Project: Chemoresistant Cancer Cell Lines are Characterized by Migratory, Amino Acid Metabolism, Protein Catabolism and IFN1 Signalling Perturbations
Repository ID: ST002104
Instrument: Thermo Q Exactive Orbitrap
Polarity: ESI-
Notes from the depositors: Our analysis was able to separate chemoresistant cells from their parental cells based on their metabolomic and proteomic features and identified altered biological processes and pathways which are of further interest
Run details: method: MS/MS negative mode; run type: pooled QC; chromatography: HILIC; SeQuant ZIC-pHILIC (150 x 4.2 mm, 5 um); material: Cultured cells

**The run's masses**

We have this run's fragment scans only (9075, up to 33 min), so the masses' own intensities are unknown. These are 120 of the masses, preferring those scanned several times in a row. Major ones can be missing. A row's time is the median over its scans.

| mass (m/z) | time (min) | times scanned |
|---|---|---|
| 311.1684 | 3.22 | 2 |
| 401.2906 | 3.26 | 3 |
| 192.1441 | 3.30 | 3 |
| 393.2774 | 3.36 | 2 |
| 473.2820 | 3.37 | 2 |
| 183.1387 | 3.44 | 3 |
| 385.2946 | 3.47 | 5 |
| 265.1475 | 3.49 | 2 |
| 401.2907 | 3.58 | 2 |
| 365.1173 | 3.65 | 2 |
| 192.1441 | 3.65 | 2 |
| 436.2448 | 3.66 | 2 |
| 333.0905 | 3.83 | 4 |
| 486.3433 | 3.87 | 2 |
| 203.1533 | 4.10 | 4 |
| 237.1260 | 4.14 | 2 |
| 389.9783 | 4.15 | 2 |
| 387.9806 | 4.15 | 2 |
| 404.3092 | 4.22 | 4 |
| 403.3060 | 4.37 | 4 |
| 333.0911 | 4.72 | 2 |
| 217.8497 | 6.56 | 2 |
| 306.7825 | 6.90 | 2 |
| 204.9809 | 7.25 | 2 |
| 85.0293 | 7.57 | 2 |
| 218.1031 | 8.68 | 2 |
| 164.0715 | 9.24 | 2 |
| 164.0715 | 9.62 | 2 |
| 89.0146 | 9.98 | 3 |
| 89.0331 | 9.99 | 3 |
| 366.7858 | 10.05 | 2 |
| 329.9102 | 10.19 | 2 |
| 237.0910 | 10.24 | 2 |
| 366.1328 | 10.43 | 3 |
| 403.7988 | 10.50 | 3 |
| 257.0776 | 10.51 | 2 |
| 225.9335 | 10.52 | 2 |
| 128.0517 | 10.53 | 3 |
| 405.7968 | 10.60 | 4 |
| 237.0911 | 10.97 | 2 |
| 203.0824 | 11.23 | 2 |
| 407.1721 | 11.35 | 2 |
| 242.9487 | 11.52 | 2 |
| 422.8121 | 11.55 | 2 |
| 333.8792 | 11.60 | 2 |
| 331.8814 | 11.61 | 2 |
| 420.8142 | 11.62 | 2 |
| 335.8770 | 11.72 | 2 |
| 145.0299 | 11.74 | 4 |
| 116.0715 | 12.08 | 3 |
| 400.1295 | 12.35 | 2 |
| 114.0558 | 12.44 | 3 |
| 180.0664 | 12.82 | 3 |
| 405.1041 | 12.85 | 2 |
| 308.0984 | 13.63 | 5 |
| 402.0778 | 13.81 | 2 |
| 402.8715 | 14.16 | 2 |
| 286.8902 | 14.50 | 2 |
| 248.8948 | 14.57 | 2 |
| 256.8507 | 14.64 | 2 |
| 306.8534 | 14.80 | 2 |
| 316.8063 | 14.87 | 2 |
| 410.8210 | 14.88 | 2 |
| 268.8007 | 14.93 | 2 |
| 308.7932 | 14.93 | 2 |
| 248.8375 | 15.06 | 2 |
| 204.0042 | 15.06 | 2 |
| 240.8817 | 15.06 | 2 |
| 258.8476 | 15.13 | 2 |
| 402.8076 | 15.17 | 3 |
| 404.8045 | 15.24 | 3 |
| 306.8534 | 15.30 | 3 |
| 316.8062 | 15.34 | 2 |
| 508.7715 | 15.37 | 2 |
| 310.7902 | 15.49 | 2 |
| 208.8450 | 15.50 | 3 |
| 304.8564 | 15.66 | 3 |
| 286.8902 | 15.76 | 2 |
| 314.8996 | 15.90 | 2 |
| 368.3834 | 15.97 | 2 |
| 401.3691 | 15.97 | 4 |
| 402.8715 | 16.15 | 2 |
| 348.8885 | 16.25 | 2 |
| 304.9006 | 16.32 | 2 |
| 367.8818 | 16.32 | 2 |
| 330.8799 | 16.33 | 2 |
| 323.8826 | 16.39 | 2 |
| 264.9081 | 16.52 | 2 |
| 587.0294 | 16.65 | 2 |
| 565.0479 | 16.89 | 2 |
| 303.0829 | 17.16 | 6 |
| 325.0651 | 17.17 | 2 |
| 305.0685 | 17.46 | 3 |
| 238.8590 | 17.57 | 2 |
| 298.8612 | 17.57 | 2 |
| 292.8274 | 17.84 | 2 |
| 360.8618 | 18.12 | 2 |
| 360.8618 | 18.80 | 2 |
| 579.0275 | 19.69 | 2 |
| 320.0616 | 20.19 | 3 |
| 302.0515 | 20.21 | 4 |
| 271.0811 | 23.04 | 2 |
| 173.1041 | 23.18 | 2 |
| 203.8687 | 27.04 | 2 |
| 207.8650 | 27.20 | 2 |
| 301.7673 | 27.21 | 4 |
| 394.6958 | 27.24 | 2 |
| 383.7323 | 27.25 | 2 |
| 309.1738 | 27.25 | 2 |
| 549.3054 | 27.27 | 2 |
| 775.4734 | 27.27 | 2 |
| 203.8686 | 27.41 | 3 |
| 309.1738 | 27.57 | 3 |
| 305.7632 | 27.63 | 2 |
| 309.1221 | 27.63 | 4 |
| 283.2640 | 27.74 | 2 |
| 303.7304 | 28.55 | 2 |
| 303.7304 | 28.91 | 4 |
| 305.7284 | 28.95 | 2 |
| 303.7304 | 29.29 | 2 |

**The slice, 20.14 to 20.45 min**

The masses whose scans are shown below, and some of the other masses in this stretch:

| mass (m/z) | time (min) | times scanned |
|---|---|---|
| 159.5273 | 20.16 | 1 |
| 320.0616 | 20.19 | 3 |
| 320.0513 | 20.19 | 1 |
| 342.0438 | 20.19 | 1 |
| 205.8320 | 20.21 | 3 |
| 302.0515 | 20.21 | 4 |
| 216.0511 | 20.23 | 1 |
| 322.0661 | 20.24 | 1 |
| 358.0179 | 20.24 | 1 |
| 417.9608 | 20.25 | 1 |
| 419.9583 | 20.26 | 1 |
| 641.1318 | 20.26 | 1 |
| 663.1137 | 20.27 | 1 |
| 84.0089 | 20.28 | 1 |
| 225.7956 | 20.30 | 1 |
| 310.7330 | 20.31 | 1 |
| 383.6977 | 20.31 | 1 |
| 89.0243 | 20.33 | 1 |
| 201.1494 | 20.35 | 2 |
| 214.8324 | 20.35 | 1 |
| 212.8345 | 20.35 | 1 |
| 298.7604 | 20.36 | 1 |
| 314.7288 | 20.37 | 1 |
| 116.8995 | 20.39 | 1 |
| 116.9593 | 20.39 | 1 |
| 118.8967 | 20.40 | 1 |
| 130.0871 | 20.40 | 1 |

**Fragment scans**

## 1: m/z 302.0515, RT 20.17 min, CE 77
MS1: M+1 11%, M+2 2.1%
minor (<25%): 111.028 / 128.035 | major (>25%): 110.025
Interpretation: C11H12NO9-; most likely C11H13NO9 as [M-H]-. No structure assigned. Likely class: Carboxylic acids and derivatives.
Candidates for C11H13NO9 [M-H]-, with the chance of each:
- O=C(O)CCC(C(=O)O)N1C(=O)CC(O)(CC(=O)O)C1=O, p=0.12
- O=C(O)C=C(CC(=O)NC(CCC(=O)O)C(=O)O)C(=O)O (in silico), p=0.11
- none of these, p=0.77

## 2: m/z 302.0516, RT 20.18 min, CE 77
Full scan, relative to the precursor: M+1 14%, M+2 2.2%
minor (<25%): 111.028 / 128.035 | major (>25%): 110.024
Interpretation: Fragments: 128.035 C5H6NO3-, 110.024 C5H4NO2-. C11H12NO9-; most likely C11H13NO9 as [M-H]-. No structure assigned.
Candidates for C11H13NO9 [M-H]-, with the chance of each:
- O=C(O)CCC(C(=O)O)N1C(=O)CC(O)(CC(=O)O)C1=O, p=0.12
- O=C(O)C=C(CC(=O)NC(CCC(=O)O)C(=O)O)C(=O)O (in silico), p=0.11
- none of these, p=0.77

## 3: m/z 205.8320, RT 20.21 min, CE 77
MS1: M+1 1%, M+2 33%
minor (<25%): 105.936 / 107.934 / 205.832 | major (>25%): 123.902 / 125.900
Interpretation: Likely inorganic or metal-containing ion.

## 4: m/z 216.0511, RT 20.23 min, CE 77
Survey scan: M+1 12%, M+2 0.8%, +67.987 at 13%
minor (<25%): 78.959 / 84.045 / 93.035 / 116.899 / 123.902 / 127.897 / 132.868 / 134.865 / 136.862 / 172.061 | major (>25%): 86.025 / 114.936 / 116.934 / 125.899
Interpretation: No formula scored well. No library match.

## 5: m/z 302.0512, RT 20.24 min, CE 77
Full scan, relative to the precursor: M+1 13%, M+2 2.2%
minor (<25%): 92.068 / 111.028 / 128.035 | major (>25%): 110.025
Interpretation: C11H12NO9-; most likely C11H13NO9 as [M-H]-. No structure assigned. Likely class: Carboxylic acids and derivatives.
Candidates for C11H13NO9 [M-H]-, with the chance of each:
- O=C(O)CCC(C(=O)O)N1C(=O)CC(O)(CC(=O)O)C1=O, p=0.12
- O=C(O)C=C(CC(=O)NC(CCC(=O)O)C(=O)O)C(=O)O (in silico), p=0.11
- none of these, p=0.77

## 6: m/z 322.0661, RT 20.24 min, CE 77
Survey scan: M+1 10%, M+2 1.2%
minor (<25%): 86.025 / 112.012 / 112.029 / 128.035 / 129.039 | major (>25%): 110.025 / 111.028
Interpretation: No formula scored well. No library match.

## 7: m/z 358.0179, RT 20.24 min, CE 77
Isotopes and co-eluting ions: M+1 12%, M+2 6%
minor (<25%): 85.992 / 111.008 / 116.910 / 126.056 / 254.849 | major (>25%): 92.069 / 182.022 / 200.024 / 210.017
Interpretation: No formula scored well. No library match.

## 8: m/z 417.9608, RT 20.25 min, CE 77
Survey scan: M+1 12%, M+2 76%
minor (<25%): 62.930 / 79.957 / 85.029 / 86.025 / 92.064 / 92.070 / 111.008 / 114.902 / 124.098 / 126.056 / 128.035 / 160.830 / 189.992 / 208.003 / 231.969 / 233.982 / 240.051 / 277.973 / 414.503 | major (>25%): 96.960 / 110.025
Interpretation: Ranked ion formulas (unconfirmed): C8H14Cl2NO12S- 0.12. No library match.

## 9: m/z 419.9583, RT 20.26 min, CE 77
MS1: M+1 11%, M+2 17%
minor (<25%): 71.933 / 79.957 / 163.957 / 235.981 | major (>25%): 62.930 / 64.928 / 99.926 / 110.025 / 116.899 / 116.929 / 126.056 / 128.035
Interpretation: Likely inorganic or metal-containing ion.

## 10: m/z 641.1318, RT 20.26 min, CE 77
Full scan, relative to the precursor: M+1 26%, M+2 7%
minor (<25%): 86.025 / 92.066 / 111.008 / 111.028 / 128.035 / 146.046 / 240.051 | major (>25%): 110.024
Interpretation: C22H29N2O20-; most likely C11H15NO10 as [2M-H]-. No structure assigned. This ion alone may not settle the call.

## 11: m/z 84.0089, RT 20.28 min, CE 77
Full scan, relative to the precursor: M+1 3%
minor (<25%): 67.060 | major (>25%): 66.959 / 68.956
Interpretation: Composition C3H2NO2-; not identified further.

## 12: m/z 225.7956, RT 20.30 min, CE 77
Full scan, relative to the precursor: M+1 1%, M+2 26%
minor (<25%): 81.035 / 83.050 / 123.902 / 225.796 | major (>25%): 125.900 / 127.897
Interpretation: No formula scored well. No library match.

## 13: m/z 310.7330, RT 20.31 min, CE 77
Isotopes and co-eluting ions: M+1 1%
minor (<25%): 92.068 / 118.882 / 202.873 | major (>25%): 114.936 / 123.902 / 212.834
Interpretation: Likely inorganic or metal-containing ion.

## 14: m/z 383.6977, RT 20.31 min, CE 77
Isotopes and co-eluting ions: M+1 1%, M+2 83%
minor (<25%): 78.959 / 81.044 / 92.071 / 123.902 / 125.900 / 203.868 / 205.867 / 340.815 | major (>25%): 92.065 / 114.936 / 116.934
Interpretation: Likely inorganic or metal-containing ion.

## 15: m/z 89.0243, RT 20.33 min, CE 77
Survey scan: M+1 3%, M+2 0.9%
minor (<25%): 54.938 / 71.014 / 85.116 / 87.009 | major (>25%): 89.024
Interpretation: Precursor loses H2O to 71.014. C3H5O3-; most likely C3H6O3 as [M-H]-. No structure assigned.

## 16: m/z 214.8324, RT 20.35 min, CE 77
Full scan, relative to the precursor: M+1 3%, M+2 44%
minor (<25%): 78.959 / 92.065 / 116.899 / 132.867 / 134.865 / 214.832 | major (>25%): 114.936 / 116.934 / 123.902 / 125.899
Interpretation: Likely inorganic or metal-containing ion.

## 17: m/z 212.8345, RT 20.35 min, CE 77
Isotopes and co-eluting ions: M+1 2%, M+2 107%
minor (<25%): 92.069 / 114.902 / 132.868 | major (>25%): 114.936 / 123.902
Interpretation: Likely inorganic or metal-containing ion.

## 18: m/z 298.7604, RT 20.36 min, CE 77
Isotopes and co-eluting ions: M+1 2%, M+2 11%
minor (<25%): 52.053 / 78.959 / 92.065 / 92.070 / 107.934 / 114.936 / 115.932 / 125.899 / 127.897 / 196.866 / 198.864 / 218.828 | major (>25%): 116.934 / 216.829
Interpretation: Likely inorganic or metal-containing ion.

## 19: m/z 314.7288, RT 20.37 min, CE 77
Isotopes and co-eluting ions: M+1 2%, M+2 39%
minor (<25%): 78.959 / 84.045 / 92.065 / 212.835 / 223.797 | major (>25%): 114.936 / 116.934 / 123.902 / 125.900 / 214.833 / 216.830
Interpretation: Likely inorganic or metal-containing ion.

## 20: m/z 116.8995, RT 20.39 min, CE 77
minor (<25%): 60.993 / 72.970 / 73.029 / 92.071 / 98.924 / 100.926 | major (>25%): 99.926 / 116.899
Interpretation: Likely inorganic or metal-containing ion.

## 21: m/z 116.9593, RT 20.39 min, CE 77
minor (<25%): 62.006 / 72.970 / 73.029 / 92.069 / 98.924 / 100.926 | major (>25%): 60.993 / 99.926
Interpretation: Likely inorganic or metal-containing ion. The spectrum may be mixed.

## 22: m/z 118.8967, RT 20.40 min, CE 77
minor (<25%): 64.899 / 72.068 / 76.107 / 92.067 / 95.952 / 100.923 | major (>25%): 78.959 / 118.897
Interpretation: Likely inorganic or metal-containing ion.

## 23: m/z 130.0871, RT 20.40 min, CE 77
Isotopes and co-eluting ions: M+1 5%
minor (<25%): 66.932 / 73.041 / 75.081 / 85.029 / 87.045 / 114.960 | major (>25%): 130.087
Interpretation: Precursor loses C2H7N to 85.029. Assigned product ions: 87.045 C4H7O2-, 85.029 C4H5O2-. C6H12NO2-; most likely C6H13NO2 as [M-H]-. No structure assigned.

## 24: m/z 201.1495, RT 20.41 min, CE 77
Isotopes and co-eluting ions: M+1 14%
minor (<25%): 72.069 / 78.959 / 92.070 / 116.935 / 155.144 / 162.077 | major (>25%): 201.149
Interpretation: Precursor loses CH2O2 to 155.144. Tentative composition C11H21O3-.

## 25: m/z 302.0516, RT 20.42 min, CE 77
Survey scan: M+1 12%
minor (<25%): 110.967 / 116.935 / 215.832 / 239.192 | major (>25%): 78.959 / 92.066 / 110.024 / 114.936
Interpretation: Appears at about the same time as scan 10, and the two masses fit one molecule, C11H15NO10, as [2M-H]- there and [M-H-H2O]- here. Going by this scan only: Likely inorganic or metal-containing ion.

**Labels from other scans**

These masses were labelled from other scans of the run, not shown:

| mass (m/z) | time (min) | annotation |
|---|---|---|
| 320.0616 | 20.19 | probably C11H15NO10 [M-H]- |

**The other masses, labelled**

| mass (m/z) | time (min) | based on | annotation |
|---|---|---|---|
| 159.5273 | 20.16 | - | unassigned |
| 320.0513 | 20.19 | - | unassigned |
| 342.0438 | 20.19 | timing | probably [M+Na-2H]- of the molecule that gives 320.0616 (C11H15NO10) |
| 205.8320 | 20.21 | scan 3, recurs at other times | probably an inorganic or metal-containing ion (perhaps background, or a peak's tail) |
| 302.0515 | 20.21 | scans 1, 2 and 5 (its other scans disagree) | probably C11H13NO9 [M-H]- |
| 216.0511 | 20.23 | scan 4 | unassigned |
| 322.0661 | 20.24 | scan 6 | unassigned |
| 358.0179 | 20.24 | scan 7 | unassigned |
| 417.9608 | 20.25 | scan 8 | unassigned |
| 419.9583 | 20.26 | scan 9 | probably an inorganic or metal-containing ion |
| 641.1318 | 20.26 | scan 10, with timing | probably [2M-H]- of the molecule that gives 320.0616 (C11H15NO10) |
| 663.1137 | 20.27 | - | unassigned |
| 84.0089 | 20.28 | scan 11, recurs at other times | probably C3H2NO2- (perhaps background, or a peak's tail) |
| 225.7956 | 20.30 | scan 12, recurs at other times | unassigned (perhaps background, or a peak's tail) |
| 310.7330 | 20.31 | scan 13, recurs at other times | probably an inorganic or metal-containing ion (perhaps background, or a peak's tail) |
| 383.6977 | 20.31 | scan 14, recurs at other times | probably an inorganic or metal-containing ion (perhaps background, or a peak's tail) |
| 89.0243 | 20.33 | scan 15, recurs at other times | probably C3H6O3 [M-H]- (perhaps background, or a peak's tail) |
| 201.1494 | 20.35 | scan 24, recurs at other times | tentatively C11H21O3- (perhaps background, or a peak's tail) |
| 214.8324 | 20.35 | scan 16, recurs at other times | probably an inorganic or metal-containing ion (perhaps background, or a peak's tail) |
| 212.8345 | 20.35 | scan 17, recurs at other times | probably an inorganic or metal-containing ion (perhaps background, or a peak's tail) |
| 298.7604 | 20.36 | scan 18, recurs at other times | probably an inorganic or metal-containing ion (perhaps background, or a peak's tail) |
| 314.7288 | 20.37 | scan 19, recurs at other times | probably an inorganic or metal-containing ion (perhaps background, or a peak's tail) |
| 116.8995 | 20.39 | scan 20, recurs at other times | probably an inorganic or metal-containing ion (perhaps background, or a peak's tail) |
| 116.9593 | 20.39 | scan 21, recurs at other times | probably an inorganic or metal-containing ion (perhaps background, or a peak's tail) |
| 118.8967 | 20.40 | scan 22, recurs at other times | probably an inorganic or metal-containing ion (perhaps background, or a peak's tail) |
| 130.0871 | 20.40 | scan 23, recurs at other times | probably C6H13NO2 [M-H]- (perhaps background, or a peak's tail) |

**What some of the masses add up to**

- At 20.19 min, 3 masses probably come from one molecule, C11H15NO10: 320.0616 [M-H]-, 342.0438 [M+Na-2H]- and 641.1318 [2M-H]-.